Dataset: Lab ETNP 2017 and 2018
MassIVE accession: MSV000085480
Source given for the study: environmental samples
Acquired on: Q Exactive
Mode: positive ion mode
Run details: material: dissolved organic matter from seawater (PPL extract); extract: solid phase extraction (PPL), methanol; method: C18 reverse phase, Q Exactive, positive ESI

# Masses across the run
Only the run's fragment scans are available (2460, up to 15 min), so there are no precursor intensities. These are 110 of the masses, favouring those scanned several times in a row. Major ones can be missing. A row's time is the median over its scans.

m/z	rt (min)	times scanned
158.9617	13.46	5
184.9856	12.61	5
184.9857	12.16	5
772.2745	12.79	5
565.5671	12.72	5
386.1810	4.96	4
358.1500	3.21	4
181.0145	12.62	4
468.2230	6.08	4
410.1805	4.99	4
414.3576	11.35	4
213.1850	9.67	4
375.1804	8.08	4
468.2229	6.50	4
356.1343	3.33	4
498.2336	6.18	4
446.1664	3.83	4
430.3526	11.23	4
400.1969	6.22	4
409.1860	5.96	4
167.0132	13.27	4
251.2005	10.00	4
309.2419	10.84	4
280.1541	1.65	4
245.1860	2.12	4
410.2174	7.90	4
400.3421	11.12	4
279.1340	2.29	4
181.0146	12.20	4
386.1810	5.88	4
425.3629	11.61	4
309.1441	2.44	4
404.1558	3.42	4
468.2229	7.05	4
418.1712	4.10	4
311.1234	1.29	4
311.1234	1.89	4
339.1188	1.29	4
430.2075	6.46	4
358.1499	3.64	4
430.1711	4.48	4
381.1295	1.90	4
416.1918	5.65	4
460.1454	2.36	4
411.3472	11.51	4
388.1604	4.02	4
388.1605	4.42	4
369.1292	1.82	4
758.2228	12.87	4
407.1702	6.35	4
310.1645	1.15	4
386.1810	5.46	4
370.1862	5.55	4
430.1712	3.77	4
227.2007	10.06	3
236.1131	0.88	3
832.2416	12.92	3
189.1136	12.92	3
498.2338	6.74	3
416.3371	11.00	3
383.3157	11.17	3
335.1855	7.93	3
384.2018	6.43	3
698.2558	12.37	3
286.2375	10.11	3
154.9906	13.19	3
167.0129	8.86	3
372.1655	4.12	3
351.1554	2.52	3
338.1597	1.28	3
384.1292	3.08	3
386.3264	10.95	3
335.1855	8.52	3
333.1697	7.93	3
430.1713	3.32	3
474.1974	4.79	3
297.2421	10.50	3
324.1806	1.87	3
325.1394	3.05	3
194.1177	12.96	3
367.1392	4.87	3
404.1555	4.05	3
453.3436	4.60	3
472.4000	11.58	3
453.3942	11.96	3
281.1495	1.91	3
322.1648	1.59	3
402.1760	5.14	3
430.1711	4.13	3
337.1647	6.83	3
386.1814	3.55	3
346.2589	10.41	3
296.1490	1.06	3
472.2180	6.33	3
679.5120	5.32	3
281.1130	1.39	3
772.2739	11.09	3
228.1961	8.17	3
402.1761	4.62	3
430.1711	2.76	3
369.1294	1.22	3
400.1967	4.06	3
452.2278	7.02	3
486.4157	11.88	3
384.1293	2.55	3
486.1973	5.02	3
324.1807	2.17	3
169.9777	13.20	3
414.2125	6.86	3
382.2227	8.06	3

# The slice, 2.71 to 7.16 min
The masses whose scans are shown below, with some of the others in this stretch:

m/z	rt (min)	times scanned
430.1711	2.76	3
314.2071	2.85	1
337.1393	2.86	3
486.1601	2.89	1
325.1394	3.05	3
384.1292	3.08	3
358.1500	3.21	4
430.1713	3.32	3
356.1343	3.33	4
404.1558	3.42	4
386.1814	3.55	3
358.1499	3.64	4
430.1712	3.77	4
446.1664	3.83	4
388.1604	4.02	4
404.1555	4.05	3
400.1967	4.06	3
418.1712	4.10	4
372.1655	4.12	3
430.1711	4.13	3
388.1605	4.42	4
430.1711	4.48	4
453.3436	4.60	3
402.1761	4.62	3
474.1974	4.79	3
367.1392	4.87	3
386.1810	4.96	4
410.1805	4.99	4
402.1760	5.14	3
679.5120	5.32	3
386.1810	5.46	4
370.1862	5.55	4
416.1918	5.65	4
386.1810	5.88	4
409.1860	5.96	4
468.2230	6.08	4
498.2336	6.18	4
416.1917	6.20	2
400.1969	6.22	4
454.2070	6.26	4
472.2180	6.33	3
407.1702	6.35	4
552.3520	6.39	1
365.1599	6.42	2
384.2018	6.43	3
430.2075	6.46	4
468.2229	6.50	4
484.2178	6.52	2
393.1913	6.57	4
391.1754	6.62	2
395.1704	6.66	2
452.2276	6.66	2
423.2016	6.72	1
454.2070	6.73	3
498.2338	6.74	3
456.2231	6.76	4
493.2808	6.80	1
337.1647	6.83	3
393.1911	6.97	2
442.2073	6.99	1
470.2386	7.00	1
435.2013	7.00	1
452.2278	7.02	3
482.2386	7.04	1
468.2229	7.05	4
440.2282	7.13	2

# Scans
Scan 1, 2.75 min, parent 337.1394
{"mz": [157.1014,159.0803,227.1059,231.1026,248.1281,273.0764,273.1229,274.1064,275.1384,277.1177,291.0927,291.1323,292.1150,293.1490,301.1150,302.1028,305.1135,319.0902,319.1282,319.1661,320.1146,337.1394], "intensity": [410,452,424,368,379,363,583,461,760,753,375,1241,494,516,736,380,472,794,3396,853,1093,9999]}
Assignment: Tentative composition C16H21N2O6+. Estimated probability 0.85.
Assigned peaks: 157.1014 C12H13+ | 159.0803 C11H11O+ | 227.1059 C15H15O2+ | 231.1026 C14H15O3+ | 248.1281 C14H18NO3+ loss of C2H3NO3 | 273.0764 C15H13O5+ | 273.1229 C15H17N2O3+ loss of CH2O2 + H2O | 274.1064 C15H16NO4+ loss of CH5NO2 | 275.1384 C15H19N2O3+ loss of CH2O3 | 277.1177 C14H17N2O4+ loss of C2H4O2 | 291.1323 C15H19N2O4+ loss of CH2O2 | 293.1490 C15H21N2O4+ loss of CO2 | 302.1028 C16H16NO5+ loss of H2O + NH3 | 305.1135 C15H17N2O5+ loss of CH4O | 319.1282 C16H19N2O5+ loss of H2O | 320.1146 C16H18NO6+ loss of NH3 | 337.1394 precursor

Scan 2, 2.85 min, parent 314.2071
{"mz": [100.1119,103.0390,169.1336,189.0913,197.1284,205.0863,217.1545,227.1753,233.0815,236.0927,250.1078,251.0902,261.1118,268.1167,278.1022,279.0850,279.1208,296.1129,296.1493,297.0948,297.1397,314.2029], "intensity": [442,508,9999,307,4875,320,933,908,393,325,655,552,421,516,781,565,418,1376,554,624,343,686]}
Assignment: Likely formula C15H27N3O4 ([M+H]+, ion C15H28N3O4+). Estimated probability 0.77.
Structure candidates for C15H27N3O4 [M+H]+, most likely first: Pro-Val-Val, CC(C)C(NC(=O)C(NC(=O)C1CCCN1)C(C)C)C(=O)O, p=0.32 | CCC(NC(=O)C(NC(=O)C1CCCN1)C(C)C)C(=O)OC (in silico), p=0.03 | other, p=0.65
Assigned peaks: 100.1119 C6H14N+ | 103.0390 C4H7O3+ | 169.1336 C9H17N2O+ | 197.1284 C10H17N2O2+ | 217.1545 C10H21N2O3+ loss of C5H7NO | 227.1753 C12H23N2O2+ loss of C3H5NO2

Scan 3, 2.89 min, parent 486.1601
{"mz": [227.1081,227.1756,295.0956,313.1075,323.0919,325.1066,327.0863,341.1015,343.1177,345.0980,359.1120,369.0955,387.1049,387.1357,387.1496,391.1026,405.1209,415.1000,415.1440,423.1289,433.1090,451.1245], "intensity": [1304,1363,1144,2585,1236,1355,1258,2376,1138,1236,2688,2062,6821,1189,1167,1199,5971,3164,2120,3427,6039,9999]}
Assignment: Losses from the precursor: H2O + NH3 to 451.1245. No confident formula. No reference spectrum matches.

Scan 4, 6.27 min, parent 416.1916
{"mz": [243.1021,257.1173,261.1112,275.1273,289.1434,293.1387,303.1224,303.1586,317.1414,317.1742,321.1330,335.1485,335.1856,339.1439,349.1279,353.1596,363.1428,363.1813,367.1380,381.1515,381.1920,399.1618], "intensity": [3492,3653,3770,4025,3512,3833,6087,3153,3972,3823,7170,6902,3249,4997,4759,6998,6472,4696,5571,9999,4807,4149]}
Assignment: Likely formula C19H26O9 ([M+NH4]+, ion C19H30NO9+). Estimated probability 0.92.
Assigned peaks: 257.1173 C16H17O3+ | 275.1273 C16H19O4+ | 289.1434 C17H21O4+ | 293.1387 C16H21O5+ | 303.1224 C17H19O5+ | 303.1586 C18H23O4+ | 321.1330 C17H21O6+ | 335.1485 C18H23O6+ | 339.1439 C17H23O7+ loss of C2H7NO2 | 349.1279 C18H21O7+ | 353.1596 C18H25O7+ loss of CH5NO2 | 363.1428 C19H23O7+ loss of 2 H2O + NH3 | 367.1380 C18H23O8+

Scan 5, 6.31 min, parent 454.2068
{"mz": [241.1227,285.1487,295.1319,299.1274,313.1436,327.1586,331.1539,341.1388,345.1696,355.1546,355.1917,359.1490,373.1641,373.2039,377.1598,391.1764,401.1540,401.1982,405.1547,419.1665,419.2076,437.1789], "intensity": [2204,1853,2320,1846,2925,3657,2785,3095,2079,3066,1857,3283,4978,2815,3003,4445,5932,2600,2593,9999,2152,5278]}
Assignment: Likely formula C22H28O9 ([M+NH4]+, ion C22H32NO9+). Estimated probability 0.90. Likely class: Prenol lipids.
Assigned peaks: 241.1227 C16H17O2+ | 285.1487 C18H21O3+ | 295.1319 C19H19O3+ | 313.1436 C19H21O4+ | 327.1586 C20H23O4+ | 331.1539 C19H23O5+ | 341.1388 C20H21O5+ | 345.1696 C20H25O5+ | 355.1546 C21H23O5+ | 359.1490 C20H23O6+ | 373.1641 C21H25O6+ | 377.1598 C20H25O7+ loss of C2H7NO2 | 391.1764 C21H27O7+ loss of CH5NO2 | 405.1547 C21H25O8+ | 437.1789 C22H29O9+ loss of NH3

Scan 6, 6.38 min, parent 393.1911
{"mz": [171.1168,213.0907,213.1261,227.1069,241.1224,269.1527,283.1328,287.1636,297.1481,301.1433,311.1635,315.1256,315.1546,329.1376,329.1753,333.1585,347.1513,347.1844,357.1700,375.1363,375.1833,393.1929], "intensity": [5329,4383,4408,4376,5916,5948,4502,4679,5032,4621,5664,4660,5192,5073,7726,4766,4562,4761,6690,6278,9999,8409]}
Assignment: Likely formula C21H28O7 ([M+H]+, ion C21H29O7+). Estimated probability 0.88.
Assigned peaks: 171.1168 C13H15+ | 213.0907 C14H13O2+ | 227.1069 C15H15O2+ | 241.1224 C16H17O2+ | 269.1527 C18H21O2+ | 283.1328 C18H19O3+ | 287.1636 C18H23O3+ | 297.1481 C19H21O3+ | 301.1433 C18H21O4+ loss of C3H8O3 | 311.1635 C20H23O3+ | 329.1376 C19H21O5+ | 329.1753 C20H25O4+ loss of CH2O2 + H2O | 347.1844 C20H27O5+ loss of CH2O2 | 357.1700 C21H25O5+ loss of 2 H2O | 393.1929 precursor

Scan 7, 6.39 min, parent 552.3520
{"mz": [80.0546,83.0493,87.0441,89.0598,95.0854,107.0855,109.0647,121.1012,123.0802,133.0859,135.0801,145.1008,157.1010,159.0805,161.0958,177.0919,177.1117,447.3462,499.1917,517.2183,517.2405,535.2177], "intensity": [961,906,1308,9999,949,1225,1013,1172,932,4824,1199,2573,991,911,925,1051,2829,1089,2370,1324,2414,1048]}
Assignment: Small ions: 157.1010 C12H13+, 145.1008 C11H13+, 121.1012 C9H13+, 107.0855 C8H11+, 95.0854 C7H11+, 89.0598 C4H9O2+, 87.0441 C4H7O2+, 83.0493 C5H7O+. Tentative formulas, best first: C30H50NO8+, score 0.29. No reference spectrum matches.

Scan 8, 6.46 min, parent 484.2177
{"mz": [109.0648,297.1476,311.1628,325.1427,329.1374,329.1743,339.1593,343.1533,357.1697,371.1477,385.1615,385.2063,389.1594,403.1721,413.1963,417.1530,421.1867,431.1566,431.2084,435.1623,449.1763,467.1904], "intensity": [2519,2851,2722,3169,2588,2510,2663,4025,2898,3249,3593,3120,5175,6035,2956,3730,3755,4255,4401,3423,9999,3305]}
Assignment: Likely formula C23H30O10 ([M+NH4]+, ion C23H34NO10+). Estimated probability 0.93.
Assigned peaks: 109.0648 C7H9O+ | 311.1628 C20H23O3+ | 325.1427 C20H21O4+ | 329.1743 C20H25O4+ | 339.1593 C21H23O4+ | 343.1533 C20H23O5+ | 357.1697 C21H25O5+ | 371.1477 C21H23O6+ | 389.1594 C21H25O7+ | 417.1530 C22H25O8+ | 421.1867 C22H29O8+ loss of CH5NO2 | 467.1904 C23H31O10+ loss of NH3

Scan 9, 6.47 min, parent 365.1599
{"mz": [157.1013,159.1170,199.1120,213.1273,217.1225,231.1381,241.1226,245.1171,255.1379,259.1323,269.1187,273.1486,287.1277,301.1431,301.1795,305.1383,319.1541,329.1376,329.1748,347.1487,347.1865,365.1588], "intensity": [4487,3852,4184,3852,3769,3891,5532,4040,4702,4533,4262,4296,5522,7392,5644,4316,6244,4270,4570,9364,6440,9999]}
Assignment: Likely formula C19H24O7 ([M+H]+, ion C19H25O7+). Estimated probability 0.88.
Assigned peaks: 157.1013 C12H13+ | 159.1170 C12H15+ | 199.1120 C14H15O+ | 213.1273 C15H17O+ | 217.1225 C14H17O2+ | 231.1381 C15H19O2+ | 241.1226 C16H17O2+ | 245.1171 C15H17O3+ | 255.1379 C17H19O2+ | 259.1323 C16H19O3+ | 269.1187 C17H17O3+ | 273.1486 C17H21O3+ loss of C2H4O4 | 287.1277 C17H19O4+ loss of C2H6O3 | 301.1431 C18H21O4+ loss of CH2O2 + H2O | 305.1383 C17H21O5+ loss of C2H4O2 | 319.1541 C18H23O5+ loss of CH2O2 | 329.1376 C19H21O5+ loss of 2 H2O | 347.1487 C19H23O6+ loss of H2O | 365.1588 precursor

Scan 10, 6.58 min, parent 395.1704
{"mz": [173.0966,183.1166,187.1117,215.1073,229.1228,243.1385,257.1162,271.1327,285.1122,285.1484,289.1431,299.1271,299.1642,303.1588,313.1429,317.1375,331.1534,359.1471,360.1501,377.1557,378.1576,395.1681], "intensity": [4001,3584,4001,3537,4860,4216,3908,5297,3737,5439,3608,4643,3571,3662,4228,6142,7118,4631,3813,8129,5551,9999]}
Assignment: Likely formula C20H26O8 ([M+H]+, ion C20H27O8+). Estimated probability 0.93.
Structure candidates for C20H26O8 [M+H]+, most likely first: C=C1CC2OC(=O)C(C)C2C(CC(=O)O)(C(=O)OC)C1CCC(C)=CC(=O)O, p=0.15 | other, p=0.85
Assigned peaks: 173.0966 C12H13O+ | 183.1166 C14H15+ | 187.1117 C13H15O+ | 215.1073 C14H15O2+ | 229.1228 C15H17O2+ | 243.1385 C16H19O2+ | 257.1162 C16H17O3+ | 271.1327 C17H19O3+ | 285.1122 C17H17O4+ | 285.1484 C18H21O3+ | 289.1431 C17H21O4+ | 299.1271 C18H19O4+ | 299.1642 C19H23O3+ loss of CH4O5 | 303.1588 C18H23O4+ loss of C2H4O4 | 313.1429 C19H21O4+ | 317.1375 C18H21O5+ loss of C2H6O3 | 331.1534 C19H23O5+ loss of CH2O2 + H2O | 359.1471 C20H23O6+ loss of 2 H2O | 395.1681 precursor

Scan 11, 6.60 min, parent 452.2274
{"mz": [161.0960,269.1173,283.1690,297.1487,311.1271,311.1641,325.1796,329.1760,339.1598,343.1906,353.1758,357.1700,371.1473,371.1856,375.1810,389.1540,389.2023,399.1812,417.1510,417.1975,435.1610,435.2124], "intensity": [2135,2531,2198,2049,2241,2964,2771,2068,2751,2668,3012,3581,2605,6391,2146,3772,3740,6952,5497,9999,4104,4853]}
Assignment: The ion is C23H34NO8+. Estimated probability 0.99.
Assigned peaks: 161.0960 C11H13O+ | 283.1690 C19H23O2+ | 311.1641 C20H23O3+ | 325.1796 C21H25O3+ | 329.1760 C20H25O4+ | 339.1598 C21H23O4+ | 343.1906 C21H27O4+ | 353.1758 C22H25O4+ | 357.1700 C21H25O5+ | 371.1473 C21H23O6+ | 371.1856 C22H27O5+ | 375.1810 C21H27O6+ loss of C2H7NO2 | 389.2023 C18H31NO8+• | 399.1812 C23H27O6+ loss of 2 H2O + NH3

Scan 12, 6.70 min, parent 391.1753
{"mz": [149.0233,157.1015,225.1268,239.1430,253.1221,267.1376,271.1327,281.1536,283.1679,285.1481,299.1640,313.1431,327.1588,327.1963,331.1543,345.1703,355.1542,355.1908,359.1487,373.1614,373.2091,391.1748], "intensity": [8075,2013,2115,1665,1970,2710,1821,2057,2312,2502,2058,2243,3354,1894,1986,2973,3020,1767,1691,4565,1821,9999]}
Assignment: Likely formula C21H26O7 ([M+H]+, ion C21H27O7+). Estimated probability 0.76.
Assigned peaks: 149.0233 C8H5O3+ | 157.1015 C12H13+ | 225.1268 C16H17O+ | 239.1430 C17H19O+ | 253.1221 C17H17O2+ | 267.1376 C18H19O2+ | 271.1327 C17H19O3+ | 281.1536 C19H21O2+ | 283.1679 C19H23O2+ | 285.1481 C18H21O3+ | 299.1640 C19H23O3+ loss of C2H4O4 | 313.1431 C19H21O4+ loss of C2H6O3 | 327.1588 C20H23O4+ loss of CH2O2 + H2O | 331.1543 C19H23O5+ loss of C2H4O2 | 345.1703 C20H25O5+ loss of CH2O2 | 355.1542 C21H23O5+ loss of 2 H2O | 359.1487 C20H23O6+ loss of CH4O | 391.1748 precursor

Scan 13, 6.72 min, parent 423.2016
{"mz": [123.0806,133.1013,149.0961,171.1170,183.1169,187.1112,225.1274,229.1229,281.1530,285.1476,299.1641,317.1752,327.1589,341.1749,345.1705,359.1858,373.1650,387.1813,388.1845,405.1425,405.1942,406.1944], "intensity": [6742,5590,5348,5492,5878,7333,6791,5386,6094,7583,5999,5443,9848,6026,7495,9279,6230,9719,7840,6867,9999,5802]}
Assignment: Likely formula C22H30O8 ([M+H]+, ion C22H31O8+). Estimated probability 0.92.
Assigned peaks: 123.0806 C8H11O+ | 133.1013 C10H13+ | 149.0961 C10H13O+ | 171.1170 C13H15+ | 183.1169 C14H15+ | 187.1112 C13H15O+ | 225.1274 C16H17O+ | 229.1229 C15H17O2+ | 281.1530 C19H21O2+ | 285.1476 C18H21O3+ | 299.1641 C19H23O3+ | 317.1752 C19H25O4+ | 327.1589 C20H23O4+ | 341.1749 C21H25O4+ | 345.1705 C20H25O5+ loss of C2H6O3 | 359.1858 C21H27O5+ loss of CH2O2 + H2O | 373.1650 C21H25O6+ | 387.1813 C22H27O6+ loss of 2 H2O

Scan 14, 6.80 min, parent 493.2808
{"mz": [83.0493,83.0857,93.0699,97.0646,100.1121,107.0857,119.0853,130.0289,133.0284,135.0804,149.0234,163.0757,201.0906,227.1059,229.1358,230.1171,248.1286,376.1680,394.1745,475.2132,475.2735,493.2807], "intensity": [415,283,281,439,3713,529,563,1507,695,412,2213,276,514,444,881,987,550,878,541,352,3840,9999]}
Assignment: Likely formula C28H36N4O4 ([M+H]+, ion C28H37N4O4+). Estimated probability 0.86. Likely class: Benzene and substituted derivatives. A better scan would help confirm this.
Structure candidates for C28H36N4O4 [M+H]+, most likely first: O=C1NCCCCCCNC(=O)c2cccc(c2)C(=O)NCCCCCCNC(=O)c2cccc1c2, p=0.24 | O=C1NCCCCCCNC(=O)c2ccc(cc2)C(=O)NCCCCCCNC(=O)c2ccc1cc2, p=0.05 | other, p=0.71
Assigned peaks: 83.0493 C5H7O+ | 83.0857 C6H11+ | 93.0699 C7H9+ | 97.0646 C6H9O+ | 100.1121 C6H14N+ | 107.0857 C8H11+ | 119.0853 C9H11+ | 133.0284 C8H5O2+ | 135.0804 C9H11O+ | 149.0234 C8H5O3+ | 163.0757 C10H11O2+ | 201.0906 C13H13O2+ | 227.1059 C15H15O2+ | 230.1171 C14H16NO2+ | 248.1286 C14H18NO3+ | 394.1745 C22H24N3O4+ loss of C6H13N | 493.2807 precursor

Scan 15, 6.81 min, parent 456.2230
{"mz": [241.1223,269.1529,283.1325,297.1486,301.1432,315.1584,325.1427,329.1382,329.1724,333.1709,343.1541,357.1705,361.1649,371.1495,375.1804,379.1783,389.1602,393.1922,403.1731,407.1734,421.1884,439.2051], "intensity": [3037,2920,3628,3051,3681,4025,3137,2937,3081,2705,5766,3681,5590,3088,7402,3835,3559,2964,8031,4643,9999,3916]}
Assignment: Likely formula C22H30O9 ([M+NH4]+, ion C22H34NO9+). Estimated probability 0.94.
Assigned peaks: 241.1223 C16H17O2+ | 297.1486 C19H21O3+ | 315.1584 C19H23O4+ | 325.1427 C20H21O4+ | 329.1382 C19H21O5+ | 333.1709 C19H25O5+ | 343.1541 C20H23O5+ | 357.1705 C21H25O5+ | 361.1649 C20H25O6+ | 371.1495 C21H23O6+ | 375.1804 C21H27O6+ | 389.1602 C21H25O7+ | 393.1922 C21H29O7+ loss of CH5NO2 | 403.1731 C22H27O7+ loss of 2 H2O + NH3

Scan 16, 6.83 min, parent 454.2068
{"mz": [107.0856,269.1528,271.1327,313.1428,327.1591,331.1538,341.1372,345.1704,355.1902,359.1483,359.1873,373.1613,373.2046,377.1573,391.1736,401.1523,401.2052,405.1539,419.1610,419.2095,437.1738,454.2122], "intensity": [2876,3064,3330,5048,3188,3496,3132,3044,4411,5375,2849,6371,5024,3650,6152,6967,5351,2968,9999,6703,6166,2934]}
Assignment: The ion is C22H32NO9+. Estimated probability 1.00.
Assigned peaks: 107.0856 C8H11+ | 269.1528 C18H21O2+ | 271.1327 C17H19O3+ | 313.1428 C19H21O4+ | 327.1591 C20H23O4+ | 331.1538 C19H23O5+ | 341.1372 C20H21O5+ | 345.1704 C20H25O5+ | 359.1483 C20H23O6+ | 359.1873 C21H27O5+ loss of CH5NO4 | 391.1736 C21H27O7+ loss of CH5NO2 | 401.2052 C19H31NO8+• | 405.1539 C21H25O8+ | 454.2122 precursor

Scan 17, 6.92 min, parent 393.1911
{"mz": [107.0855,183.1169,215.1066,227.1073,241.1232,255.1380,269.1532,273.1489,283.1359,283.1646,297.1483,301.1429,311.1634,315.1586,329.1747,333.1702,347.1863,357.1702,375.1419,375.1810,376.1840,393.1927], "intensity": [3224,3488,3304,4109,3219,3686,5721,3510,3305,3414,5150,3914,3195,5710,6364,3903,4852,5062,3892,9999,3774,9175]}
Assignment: Likely formula C21H28O7 ([M+H]+, ion C21H29O7+). Estimated probability 0.85. Likely class: Prenol lipids.
Assigned peaks: 107.0855 C8H11+ | 183.1169 C14H15+ | 215.1066 C14H15O2+ | 227.1073 C15H15O2+ | 241.1232 C16H17O2+ | 255.1380 C17H19O2+ | 269.1532 C18H21O2+ | 273.1489 C17H21O3+ | 297.1483 C19H21O3+ | 301.1429 C18H21O4+ loss of C3H8O3 | 311.1634 C20H23O3+ | 315.1586 C19H23O4+ loss of C2H6O3 | 329.1747 C20H25O4+ loss of CH2O2 + H2O | 333.1702 C19H25O5+ loss of C2H4O2 | 347.1863 C20H27O5+ loss of CH2O2 | 357.1702 C21H25O5+ loss of 2 H2O | 375.1810 C21H27O6+ loss of H2O | 393.1927 precursor

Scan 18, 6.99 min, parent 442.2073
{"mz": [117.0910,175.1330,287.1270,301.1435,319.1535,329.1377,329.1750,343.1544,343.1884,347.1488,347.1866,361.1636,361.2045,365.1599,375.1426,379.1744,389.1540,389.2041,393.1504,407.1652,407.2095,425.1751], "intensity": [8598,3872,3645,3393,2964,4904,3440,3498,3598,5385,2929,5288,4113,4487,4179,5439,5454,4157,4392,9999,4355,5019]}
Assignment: The ion is C21H32NO9+. Estimated probability 0.97.
Assigned peaks: 117.0910 C6H13O2+ | 175.1330 C9H19O3+ | 301.1435 C18H21O4+ | 319.1535 C18H23O5+ | 329.1377 C19H21O5+ | 329.1750 C20H25O4+ | 343.1544 C20H23O5+ | 347.1488 C19H23O6+ | 347.1866 C20H27O5+ loss of CH5NO4 | 361.1636 C20H25O6+ | 365.1599 C19H25O7+ loss of C2H7NO2 | 375.1426 C20H23O7+ | 379.1744 C20H27O7+ loss of CH5NO2 | 389.2041 C18H31NO8+•

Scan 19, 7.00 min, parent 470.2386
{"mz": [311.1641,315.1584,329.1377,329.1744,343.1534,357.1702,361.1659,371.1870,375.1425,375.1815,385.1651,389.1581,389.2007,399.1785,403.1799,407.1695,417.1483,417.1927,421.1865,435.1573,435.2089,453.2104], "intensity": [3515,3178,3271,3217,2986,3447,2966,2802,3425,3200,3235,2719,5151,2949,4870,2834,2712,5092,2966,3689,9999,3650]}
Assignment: Likely formula C23H32O9 ([M+NH4]+, ion C23H36NO9+). Estimated probability 0.94.
Assigned peaks: 311.1641 C20H23O3+ | 329.1744 C20H25O4+ | 343.1534 C20H23O5+ | 357.1702 C21H25O5+ | 361.1659 C20H25O6+ | 371.1870 C22H27O5+ | 375.1425 C20H23O7+ | 375.1815 C21H27O6+ | 385.1651 C22H25O6+ | 389.1581 C21H25O7+ | 399.1785 C23H27O6+ | 407.1695 C21H27O8+ | 417.1927 C23H29O7+ loss of 2 H2O + NH3 | 421.1865 C22H29O8+ | 453.2104 C23H33O9+ loss of NH3

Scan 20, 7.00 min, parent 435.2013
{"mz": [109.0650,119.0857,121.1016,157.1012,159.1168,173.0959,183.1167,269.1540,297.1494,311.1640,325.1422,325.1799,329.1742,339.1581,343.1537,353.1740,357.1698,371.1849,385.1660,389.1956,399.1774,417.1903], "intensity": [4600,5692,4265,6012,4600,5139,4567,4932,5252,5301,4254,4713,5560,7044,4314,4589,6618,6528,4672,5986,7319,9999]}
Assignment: Elutes with scan 19, and together they fit one molecule, C23H32O9, as [M+NH4]+ there and [M+H-H2O]+ here. So this ion is probably C23H31O8+.
Assigned peaks: 109.0650 C7H9O+ | 119.0857 C9H11+ | 121.1016 C9H13+ | 157.1012 C12H13+ | 159.1168 C12H15+ | 173.0959 C12H13O+ | 183.1167 C14H15+ | 269.1540 C18H21O2+ | 297.1494 C19H21O3+ | 311.1640 C20H23O3+ | 325.1422 C20H21O4+ | 325.1799 C21H25O3+ | 329.1742 C20H25O4+ | 339.1581 C21H23O4+ | 343.1537 C20H23O5+ loss of C3H8O3 | 353.1740 C22H25O4+ | 357.1698 C21H25O5+ loss of C2H6O3 | 371.1849 C22H27O5+ loss of CH2O2 + H2O | 385.1660 C22H25O6+ | 389.1956 C22H29O6+ loss of CH2O2 | 417.1903 C23H29O7+ loss of H2O

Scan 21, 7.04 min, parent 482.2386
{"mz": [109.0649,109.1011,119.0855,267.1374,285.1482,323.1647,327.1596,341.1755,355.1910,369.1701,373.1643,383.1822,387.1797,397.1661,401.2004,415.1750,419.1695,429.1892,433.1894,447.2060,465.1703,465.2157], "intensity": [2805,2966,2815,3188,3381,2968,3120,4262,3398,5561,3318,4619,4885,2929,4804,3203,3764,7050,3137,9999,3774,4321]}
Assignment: Likely formula C24H32O9 ([M+NH4]+, ion C24H36NO9+). Estimated probability 0.94.
Assigned peaks: 109.0649 C7H9O+ | 109.1011 C8H13+ | 119.0855 C9H11+ | 285.1482 C18H21O3+ | 323.1647 C21H23O3+ | 341.1755 C21H25O4+ | 355.1910 C22H27O4+ | 369.1701 C22H25O5+ | 373.1643 C21H25O6+ | 387.1797 C22H27O6+ | 397.1661 C23H25O6+ | 415.1750 C23H27O7+ | 419.1695 C22H27O8+ | 429.1892 C24H29O7+ loss of 2 H2O + NH3

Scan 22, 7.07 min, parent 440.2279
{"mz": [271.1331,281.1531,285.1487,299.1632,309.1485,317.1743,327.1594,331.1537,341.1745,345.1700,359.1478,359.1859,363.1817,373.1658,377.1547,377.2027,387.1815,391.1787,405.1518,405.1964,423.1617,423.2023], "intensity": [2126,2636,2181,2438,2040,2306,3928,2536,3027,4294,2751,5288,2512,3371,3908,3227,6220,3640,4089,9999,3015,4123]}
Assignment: The ion is C22H34NO8+. Estimated probability 1.00.
Assigned peaks: 281.1531 C19H21O2+ | 299.1632 C19H23O3+ | 309.1485 C20H21O3+ | 317.1743 C19H25O4+ | 327.1594 C20H23O4+ | 331.1537 C19H23O5+ | 341.1745 C21H25O4+ | 345.1700 C20H25O5+ | 359.1478 C20H23O6+ | 359.1859 C21H27O5+ | 363.1817 C20H27O6+ loss of C2H7NO2 | 373.1658 C21H25O6+ | 387.1815 C22H27O6+ loss of 2 H2O + NH3 | 423.2023 C22H31O8+ loss of NH3

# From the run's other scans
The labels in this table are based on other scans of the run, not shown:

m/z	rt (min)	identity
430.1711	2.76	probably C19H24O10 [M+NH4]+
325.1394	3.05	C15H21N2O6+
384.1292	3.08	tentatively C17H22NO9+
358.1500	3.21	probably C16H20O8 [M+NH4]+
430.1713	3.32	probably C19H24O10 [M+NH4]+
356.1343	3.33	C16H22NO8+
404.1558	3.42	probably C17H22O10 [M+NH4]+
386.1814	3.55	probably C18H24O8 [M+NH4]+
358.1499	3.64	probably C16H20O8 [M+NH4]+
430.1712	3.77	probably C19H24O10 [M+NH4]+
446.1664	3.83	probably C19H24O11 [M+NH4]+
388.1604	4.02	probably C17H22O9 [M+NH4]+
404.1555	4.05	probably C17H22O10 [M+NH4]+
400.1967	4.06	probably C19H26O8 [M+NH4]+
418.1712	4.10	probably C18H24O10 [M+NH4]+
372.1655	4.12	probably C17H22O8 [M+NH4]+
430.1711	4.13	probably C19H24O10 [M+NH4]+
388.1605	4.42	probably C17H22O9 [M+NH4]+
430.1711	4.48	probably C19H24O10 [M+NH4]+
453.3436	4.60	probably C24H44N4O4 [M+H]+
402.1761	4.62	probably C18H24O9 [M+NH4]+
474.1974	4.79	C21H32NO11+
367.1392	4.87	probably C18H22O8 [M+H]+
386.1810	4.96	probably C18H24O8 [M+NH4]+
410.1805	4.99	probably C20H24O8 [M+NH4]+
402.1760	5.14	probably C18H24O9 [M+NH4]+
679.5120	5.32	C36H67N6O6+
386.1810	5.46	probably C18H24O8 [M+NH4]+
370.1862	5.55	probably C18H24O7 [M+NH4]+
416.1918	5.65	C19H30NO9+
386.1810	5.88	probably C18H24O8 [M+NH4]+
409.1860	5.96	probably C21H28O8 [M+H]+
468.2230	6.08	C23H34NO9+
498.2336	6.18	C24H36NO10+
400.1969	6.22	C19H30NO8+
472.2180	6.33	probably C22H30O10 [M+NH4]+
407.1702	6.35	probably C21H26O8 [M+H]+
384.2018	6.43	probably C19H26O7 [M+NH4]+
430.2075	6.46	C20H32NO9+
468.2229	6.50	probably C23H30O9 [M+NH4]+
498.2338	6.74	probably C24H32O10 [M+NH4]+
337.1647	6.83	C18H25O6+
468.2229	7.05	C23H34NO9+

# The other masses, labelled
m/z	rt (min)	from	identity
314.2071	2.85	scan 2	probably C15H27N3O4 [M+H]+
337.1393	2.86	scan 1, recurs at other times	tentatively C16H21N2O6+ (perhaps background, or a peak's tail)
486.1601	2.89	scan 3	unassigned
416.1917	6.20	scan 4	probably C19H26O9 [M+NH4]+
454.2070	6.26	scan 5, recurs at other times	probably C22H28O9 [M+NH4]+ (perhaps background, or a peak's tail)
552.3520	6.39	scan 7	unassigned
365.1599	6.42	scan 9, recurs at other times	probably C19H24O7 [M+H]+ (perhaps background, or a peak's tail)
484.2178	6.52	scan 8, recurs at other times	probably C23H30O10 [M+NH4]+ (perhaps background, or a peak's tail)
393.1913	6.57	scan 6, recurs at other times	probably C21H28O7 [M+H]+ (perhaps background, or a peak's tail)
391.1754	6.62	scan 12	probably C21H26O7 [M+H]+
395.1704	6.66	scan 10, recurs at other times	probably C20H26O8 [M+H]+ (perhaps background, or a peak's tail)
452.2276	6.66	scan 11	C23H34NO8+
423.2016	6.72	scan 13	probably C22H30O8 [M+H]+
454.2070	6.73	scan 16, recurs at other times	C22H32NO9+ (perhaps background, or a peak's tail)
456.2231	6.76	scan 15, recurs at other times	probably C22H30O9 [M+NH4]+ (perhaps background, or a peak's tail)
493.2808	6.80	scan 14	probably C28H36N4O4 [M+H]+
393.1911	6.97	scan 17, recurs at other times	probably C21H28O7 [M+H]+ (perhaps background, or a peak's tail)
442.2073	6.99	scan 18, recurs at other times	C21H32NO9+ (perhaps background, or a peak's tail)
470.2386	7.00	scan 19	probably C23H32O9 [M+NH4]+
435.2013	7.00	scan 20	probably C23H30O8 [M+H]+
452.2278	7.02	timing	probably [M+NH4]+ of the molecule that gives 435.2013 (C23H30O8)
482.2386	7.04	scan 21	probably C24H32O9 [M+NH4]+
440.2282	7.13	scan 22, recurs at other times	C22H34NO8+ (perhaps background, or a peak's tail)

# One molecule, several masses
- At 7.00 min, 2 masses probably come from one molecule, C23H30O8: 435.2013 [M+H]+ and 452.2278 [M+NH4]+.